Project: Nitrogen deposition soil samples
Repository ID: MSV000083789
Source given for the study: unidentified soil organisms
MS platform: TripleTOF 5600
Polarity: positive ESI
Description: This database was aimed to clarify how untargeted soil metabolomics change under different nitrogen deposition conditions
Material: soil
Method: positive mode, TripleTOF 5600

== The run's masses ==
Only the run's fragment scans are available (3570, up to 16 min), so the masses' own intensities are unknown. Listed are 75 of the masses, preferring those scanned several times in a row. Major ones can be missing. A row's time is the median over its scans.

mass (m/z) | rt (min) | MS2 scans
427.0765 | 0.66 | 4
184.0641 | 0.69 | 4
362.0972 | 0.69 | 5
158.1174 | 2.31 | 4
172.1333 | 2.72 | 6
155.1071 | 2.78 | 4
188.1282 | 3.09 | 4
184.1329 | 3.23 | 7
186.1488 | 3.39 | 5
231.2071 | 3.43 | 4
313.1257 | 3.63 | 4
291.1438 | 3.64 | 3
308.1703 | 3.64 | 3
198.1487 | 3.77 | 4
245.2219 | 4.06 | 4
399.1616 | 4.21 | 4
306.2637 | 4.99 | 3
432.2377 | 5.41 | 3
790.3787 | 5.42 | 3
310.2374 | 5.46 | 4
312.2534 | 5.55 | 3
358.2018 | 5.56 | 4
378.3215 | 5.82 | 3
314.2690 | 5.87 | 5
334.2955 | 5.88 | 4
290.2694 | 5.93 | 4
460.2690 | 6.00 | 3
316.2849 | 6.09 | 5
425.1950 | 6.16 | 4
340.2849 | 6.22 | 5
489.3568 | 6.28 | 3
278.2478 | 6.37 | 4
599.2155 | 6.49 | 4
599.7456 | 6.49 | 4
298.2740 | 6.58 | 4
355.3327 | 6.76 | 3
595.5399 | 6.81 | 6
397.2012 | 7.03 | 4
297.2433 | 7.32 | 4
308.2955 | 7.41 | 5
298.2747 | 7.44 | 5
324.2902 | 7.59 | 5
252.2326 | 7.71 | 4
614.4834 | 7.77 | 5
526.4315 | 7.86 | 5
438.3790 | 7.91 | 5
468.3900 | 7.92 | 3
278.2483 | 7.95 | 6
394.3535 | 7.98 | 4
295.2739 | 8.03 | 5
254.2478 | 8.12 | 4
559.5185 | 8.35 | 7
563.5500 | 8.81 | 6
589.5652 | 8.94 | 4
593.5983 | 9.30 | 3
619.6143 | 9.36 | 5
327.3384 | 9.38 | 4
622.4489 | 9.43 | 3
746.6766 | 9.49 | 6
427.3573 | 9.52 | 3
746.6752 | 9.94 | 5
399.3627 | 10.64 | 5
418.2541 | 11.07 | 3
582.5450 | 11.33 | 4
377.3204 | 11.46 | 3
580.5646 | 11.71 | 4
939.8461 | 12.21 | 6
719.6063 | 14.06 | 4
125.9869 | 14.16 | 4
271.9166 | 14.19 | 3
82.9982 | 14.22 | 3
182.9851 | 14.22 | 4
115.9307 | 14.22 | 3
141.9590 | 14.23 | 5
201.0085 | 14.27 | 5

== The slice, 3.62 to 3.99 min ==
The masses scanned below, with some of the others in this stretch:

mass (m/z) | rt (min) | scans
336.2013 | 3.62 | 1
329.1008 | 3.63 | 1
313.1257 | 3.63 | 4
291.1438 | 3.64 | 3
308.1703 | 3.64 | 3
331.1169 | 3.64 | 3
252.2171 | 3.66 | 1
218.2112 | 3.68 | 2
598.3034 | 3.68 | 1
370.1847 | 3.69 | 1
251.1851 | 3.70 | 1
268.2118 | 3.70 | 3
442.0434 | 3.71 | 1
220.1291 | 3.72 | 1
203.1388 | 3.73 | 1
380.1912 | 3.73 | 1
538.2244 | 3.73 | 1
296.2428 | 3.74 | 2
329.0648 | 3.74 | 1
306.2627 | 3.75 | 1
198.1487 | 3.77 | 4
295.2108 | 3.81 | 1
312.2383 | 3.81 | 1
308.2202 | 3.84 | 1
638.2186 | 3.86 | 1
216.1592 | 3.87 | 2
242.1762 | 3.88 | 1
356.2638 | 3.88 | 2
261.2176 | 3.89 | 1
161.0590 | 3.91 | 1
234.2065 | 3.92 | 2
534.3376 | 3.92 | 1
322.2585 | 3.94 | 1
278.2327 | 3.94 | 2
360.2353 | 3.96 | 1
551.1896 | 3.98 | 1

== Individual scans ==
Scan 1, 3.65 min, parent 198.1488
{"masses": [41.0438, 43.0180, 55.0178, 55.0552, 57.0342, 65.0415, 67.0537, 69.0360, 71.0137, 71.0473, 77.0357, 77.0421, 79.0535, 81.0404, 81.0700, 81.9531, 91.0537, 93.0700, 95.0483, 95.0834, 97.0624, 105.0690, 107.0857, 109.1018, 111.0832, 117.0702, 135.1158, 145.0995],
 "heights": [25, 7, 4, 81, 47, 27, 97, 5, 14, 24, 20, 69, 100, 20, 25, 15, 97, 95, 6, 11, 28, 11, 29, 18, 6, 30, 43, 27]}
Ion formula C11H20NO2+; adduct and structure open. (p = 1.00).
Annotated peaks: 43.0180 = C2H3O+; 55.0178 = C3H3O+; 55.0552 = C4H7+; 57.0342 = C3H5O+; 67.0537 = C5H7+; 71.0137 = C3H3O2+; 79.0535 = C6H7+; 81.0700 = C6H9+; 91.0537 = C7H7+; 93.0700 = C7H9+; 95.0483 = C6H7O+; 105.0690 = C8H9+; 107.0857 = C8H11+; 109.1018 = C8H13+; 117.0702 = C9H9+; 135.1158 = C10H15+

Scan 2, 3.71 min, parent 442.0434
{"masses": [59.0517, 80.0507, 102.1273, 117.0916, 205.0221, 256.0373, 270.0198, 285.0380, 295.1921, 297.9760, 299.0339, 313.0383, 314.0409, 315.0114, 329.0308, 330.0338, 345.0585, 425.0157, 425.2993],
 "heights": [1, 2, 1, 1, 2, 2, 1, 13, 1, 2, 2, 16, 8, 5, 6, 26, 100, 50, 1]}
Tentatively COc1cc2c(=O)oc3c(OC)c(OS(=O)(=O)O)cc4c(=O)oc(c1OC)c2c34 or a related isomer (C17H12O11S, [M+NH4]+). (p = 0.52).
Annotated peaks: 285.0380 = C15H9O6+; 313.0383 = C13H13O7S+; 345.0585 = C17H13O8+; 425.0157 = C17H13O11S+
Ranked candidates for C17H12O11S [M+NH4]+: COc1cc2c(=O)oc3c(OC)c(OS(=O)(=O)O)cc4c(=O)oc(c1OC)c2c34: 41%; none of these: 59%

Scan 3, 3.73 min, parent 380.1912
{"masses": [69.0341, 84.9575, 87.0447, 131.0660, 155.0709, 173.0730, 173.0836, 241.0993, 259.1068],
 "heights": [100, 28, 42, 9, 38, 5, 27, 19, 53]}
Ion formula C16H30NO9+; adduct and structure open. (p = 1.00).
Annotated peaks: 69.0341 = C4H5O+; 87.0447 = C4H7O2+; 155.0709 = C8H11O3+

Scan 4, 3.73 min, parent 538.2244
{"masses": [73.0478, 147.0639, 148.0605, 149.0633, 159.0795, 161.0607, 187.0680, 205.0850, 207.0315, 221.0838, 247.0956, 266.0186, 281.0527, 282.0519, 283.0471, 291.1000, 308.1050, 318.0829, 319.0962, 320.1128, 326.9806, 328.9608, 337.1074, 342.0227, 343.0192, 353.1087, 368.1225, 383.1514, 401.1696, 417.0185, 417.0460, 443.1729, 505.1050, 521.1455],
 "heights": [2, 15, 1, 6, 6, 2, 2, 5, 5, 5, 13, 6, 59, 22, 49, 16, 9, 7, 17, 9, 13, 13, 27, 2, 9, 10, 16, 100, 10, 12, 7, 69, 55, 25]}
Tentative composition C26H36NO11+. This scan alone may not settle the call.

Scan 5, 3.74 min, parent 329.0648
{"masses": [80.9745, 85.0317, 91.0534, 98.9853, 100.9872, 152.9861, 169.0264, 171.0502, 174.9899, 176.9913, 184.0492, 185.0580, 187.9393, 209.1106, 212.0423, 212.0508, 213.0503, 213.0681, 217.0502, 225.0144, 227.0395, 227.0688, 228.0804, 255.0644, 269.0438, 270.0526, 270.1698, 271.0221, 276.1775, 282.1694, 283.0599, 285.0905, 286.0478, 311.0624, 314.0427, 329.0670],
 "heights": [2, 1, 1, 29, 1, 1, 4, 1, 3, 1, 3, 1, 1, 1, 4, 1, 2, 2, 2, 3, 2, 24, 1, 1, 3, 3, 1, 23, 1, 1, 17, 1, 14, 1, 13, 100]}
C17H13O7+; most likely C17H12O7 as [M+H]+. No structure assigned. (p = 0.77).
Annotated peaks: 217.0502 = C12H9O4+; 227.0688 = C14H11O3+; 269.0438 = C15H9O5+; 283.0599 = C16H11O5+; 329.0670 = C17H13O7+ (precursor)
Ranked candidates for C17H12O7 [M+H]+: Aflatoxin Q1, COc1cc2c(c3oc(=O)c4c(c13)C(O)CC4=O)C1C=COC1O2: 10%; Aflatoxin M1, COc1cc2c(c3oc(=O)c4c(c13)CCC4=O)C1(O)C=COC1O2: 7%; aflatoxin G1, COc1cc2c(c3oc(=O)c4c(c13)CCOC4=O)C1C=COC1O2: 5%; none of these: 78%

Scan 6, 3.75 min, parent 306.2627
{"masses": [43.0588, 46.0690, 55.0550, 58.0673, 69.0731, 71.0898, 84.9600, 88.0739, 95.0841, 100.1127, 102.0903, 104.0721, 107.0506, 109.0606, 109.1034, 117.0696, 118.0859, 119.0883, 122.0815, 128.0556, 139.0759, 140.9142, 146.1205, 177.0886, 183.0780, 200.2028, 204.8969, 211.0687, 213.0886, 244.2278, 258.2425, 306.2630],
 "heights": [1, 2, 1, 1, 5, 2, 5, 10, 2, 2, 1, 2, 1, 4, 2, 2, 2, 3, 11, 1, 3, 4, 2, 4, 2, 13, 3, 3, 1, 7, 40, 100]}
Fragments with one fitting formula: 122.0815 C4H12NO3+, 118.0859 C5H12NO2+, 100.1127 C6H14N+. Candidate ion formulas, none certain: C16H36NO4+, score 0.39. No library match.

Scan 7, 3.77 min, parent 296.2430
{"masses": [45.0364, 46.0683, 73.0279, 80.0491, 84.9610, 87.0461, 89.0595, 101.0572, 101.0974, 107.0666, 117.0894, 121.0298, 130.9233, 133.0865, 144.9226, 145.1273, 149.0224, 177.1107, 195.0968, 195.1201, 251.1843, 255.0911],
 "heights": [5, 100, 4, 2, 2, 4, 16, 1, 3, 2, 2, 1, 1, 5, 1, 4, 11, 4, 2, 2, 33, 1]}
Losses from the precursor: C2H7N to 251.1843. Fragments with one fitting formula: 89.0595 C4H9O2+. No confident formula. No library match.

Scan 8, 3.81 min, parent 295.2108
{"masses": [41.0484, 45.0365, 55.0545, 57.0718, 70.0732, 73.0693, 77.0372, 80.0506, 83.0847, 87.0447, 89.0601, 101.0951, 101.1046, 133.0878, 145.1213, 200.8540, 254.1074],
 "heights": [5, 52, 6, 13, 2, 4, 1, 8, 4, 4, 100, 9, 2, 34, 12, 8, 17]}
Ion formula C14H31O6+; adduct and structure open. This scan alone may not settle the call. Some main peaks are unassigned, so the spectrum may be mixed.

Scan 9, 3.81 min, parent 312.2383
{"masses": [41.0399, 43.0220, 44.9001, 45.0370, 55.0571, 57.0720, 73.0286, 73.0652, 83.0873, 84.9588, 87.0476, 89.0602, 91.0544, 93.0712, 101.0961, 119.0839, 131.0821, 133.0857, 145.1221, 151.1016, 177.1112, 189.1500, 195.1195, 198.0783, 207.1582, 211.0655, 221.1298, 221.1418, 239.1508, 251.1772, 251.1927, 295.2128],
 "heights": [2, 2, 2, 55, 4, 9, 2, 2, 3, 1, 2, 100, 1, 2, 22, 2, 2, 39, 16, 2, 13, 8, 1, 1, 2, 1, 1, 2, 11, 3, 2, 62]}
C14H34NO6+; most likely C14H30O6 as [M+NH4]+. No structure assigned. (p = 0.93). Likely class: Organooxygen compounds.
Annotated peaks: 89.0602 = C4H9O2+; 101.0961 = C6H13O+; 133.0857 = C6H13O3+; 145.1221 = C8H17O2+; 239.1508 = C10H23O6+; 295.2128 = C14H31O6+
Ranked candidates for C14H30O6 [M+NH4]+: 2-[2-[2-[2-(2-butoxyethoxy)ethoxy]ethoxy]ethoxy]ethanol, CCCCOCCOCCOCCOCCOCCO: 46%; none of these: 54%

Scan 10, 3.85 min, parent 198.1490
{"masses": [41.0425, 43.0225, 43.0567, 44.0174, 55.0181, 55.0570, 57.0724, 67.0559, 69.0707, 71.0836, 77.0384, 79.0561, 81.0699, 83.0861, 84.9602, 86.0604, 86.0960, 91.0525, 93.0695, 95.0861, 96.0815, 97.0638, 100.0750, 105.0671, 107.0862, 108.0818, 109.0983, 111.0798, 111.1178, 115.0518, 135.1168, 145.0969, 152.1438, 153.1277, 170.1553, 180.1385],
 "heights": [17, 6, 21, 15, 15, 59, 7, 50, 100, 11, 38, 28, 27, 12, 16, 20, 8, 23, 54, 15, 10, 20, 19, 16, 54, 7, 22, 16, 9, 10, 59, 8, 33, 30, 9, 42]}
Ion formula C11H20NO2+; adduct and structure open. (p = 0.99).
Annotated peaks: 55.0181 = C3H3O+; 69.0707 = C5H9+; 77.0384 = C6H5+; 81.0699 = C6H9+; 83.0861 = C6H11+; 86.0604 = C4H8NO+; 86.0960 = C5H12N+; 93.0695 = C7H9+; 95.0861 = C7H11+; 96.0815 = C6H10N+; 97.0638 = C6H9O+; 100.0750 = C5H10NO+; 107.0862 = C8H11+; 108.0818 = C7H10N+; 111.0798 = C7H11O+; 111.1178 = C8H15+; 135.1168 = C10H15+; 152.1438 = C10H18N+; 153.1277 = C10H17O+; 170.1553 = C10H20NO+; 180.1385 = C11H18NO+

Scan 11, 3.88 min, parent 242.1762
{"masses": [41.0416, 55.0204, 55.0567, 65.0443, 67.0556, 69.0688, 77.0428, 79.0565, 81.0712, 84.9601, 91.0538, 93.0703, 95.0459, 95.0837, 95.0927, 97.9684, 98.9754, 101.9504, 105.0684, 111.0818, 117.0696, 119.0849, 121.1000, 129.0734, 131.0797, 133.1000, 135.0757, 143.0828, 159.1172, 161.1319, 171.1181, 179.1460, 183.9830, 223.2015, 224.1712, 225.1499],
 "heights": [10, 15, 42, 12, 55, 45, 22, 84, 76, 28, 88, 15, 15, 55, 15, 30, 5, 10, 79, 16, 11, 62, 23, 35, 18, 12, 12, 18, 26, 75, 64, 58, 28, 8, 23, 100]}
Tentative composition C13H24NO3+. (p = 0.83).
Annotated peaks: 67.0556 = C5H7+; 69.0688 = C5H9+; 81.0712 = C6H9+; 91.0538 = C7H7+; 93.0703 = C7H9+; 111.0818 = C7H11O+; 117.0696 = C9H9+; 119.0849 = C9H11+; 121.1000 = C9H13+; 133.1000 = C10H13+; 159.1172 = C12H15+; 161.1319 = C12H17+; 171.1181 = C13H15+; 225.1499 = C13H21O3+

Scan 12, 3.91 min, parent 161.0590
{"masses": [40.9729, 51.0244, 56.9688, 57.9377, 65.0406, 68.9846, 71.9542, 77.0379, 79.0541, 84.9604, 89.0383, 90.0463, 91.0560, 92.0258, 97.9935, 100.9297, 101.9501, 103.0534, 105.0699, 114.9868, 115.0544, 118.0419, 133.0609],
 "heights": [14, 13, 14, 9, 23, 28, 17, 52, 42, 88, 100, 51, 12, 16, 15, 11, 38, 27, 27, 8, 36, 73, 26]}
C10H9O2+; most likely C10H8O2 as [M+H]+. No structure assigned. (p = 0.83).
Annotated peaks: 51.0244 = C4H3+; 77.0379 = C6H5+; 79.0541 = C6H7+; 89.0383 = C7H5+; 103.0534 = C8H7+; 105.0699 = C8H9+; 115.0544 = C9H7+

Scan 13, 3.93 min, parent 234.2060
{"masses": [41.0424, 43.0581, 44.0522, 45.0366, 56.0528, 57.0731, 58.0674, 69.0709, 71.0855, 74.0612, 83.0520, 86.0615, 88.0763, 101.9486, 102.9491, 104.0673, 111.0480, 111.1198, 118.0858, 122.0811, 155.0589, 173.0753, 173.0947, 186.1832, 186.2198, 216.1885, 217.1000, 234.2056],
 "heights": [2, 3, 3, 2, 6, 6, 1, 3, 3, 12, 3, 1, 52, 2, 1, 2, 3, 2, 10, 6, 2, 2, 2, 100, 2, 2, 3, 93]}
Ion formula C12H28NO3+; adduct and structure open. This scan alone may not settle the call.

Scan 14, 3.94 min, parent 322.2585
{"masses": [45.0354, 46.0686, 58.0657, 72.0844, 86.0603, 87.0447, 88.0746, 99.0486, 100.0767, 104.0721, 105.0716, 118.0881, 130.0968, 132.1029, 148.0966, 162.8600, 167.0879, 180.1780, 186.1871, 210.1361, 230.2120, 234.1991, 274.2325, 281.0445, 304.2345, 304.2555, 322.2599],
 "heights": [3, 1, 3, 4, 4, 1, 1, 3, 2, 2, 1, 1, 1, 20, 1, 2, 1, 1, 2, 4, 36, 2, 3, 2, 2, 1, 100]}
Fragments with one fitting formula: 86.0603 C4H8NO+, 58.0657 C3H8N+. Candidate ion formulas, none certain: C16H36NO5+, score 0.46. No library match.

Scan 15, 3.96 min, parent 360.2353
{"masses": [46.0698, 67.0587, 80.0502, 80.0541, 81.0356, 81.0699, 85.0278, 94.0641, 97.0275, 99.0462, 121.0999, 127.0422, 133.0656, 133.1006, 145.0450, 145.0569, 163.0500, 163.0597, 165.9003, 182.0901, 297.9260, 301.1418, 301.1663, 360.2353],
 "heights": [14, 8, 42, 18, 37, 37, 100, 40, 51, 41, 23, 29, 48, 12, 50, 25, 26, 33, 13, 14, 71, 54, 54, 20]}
Fragments with one fitting formula: 81.0699 C6H9+, 80.0502 C5H6N+. No confident formula. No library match.

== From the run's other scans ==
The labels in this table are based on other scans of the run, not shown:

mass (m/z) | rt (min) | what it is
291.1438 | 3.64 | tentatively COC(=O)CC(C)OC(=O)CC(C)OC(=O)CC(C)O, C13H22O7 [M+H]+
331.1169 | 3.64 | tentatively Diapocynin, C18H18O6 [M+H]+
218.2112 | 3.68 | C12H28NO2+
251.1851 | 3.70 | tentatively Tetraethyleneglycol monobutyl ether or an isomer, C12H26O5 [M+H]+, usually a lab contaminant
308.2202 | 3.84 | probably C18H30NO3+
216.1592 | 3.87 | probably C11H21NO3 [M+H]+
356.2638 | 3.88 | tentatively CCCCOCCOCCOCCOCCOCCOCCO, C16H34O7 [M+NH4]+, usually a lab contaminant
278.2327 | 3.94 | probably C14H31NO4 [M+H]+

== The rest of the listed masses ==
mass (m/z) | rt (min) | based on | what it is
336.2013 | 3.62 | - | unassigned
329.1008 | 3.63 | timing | probably [M+K]+ of the molecule that gives 291.1438 (tentatively COC(=O)CC(C)OC(=O)CC(C)OC(=O)CC(C)O)
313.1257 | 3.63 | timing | probably [M+Na]+ of the molecule that gives 291.1438 (tentatively COC(=O)CC(C)OC(=O)CC(C)OC(=O)CC(C)O)
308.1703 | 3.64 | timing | probably [M+NH4]+ of the molecule that gives 291.1438 (tentatively COC(=O)CC(C)OC(=O)CC(C)OC(=O)CC(C)O)
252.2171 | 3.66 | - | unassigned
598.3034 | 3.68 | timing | probably [2M+NH4]+ of the molecule that gives 291.1438 (tentatively COC(=O)CC(C)OC(=O)CC(C)OC(=O)CC(C)O)
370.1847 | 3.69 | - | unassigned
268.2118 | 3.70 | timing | probably [M+NH4]+ of the molecule that gives 251.1851 (tentatively Tetraethyleneglycol monobutyl ether or an isomer), usually a lab contaminant
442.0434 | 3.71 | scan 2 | tentatively COc1cc2c(=O)oc3c(OC)c(OS(=O)(=O)O)cc4c(=O)oc(c1OC)c2c34 or an isomer, C17H12O11S [M+NH4]+
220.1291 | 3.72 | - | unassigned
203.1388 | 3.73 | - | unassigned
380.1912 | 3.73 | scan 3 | C16H30NO9+
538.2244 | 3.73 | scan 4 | tentatively C26H36NO11+
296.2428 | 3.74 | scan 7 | unassigned
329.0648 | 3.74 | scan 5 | probably C17H12O7 [M+H]+
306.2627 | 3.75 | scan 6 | unassigned
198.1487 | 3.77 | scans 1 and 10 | C11H20NO2+
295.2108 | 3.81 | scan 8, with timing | probably [M+H]+ of the molecule that gives 312.2383 (C14H30O6)
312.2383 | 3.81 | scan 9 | probably C14H30O6 [M+NH4]+
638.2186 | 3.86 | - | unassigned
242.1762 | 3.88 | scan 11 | tentatively C13H24NO3+
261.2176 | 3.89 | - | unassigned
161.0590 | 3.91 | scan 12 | probably C10H8O2 [M+H]+
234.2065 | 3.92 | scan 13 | probably C12H28NO3+
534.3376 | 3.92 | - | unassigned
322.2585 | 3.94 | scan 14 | unassigned
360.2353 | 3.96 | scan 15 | unassigned
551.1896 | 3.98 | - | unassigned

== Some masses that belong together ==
- At 3.64 min, 5 masses probably come from one molecule, tentatively COC(=O)CC(C)OC(=O)CC(C)OC(=O)CC(C)O (C13H22O7): 291.1438 [M+H]+, 313.1257 [M+Na]+, 308.1703 [M+NH4]+, 329.1008 [M+K]+ and 598.3034 [2M+NH4]+.
- At 3.70 min, 2 masses probably come from one molecule, tentatively Tetraethyleneglycol monobutyl ether or an isomer (C12H26O5), usually a lab contaminant: 251.1851 [M+H]+ and 268.2118 [M+NH4]+.
- At 3.81 min, 2 masses probably come from one molecule, C14H30O6: 312.2383 [M+NH4]+ and 295.2108 [M+H]+.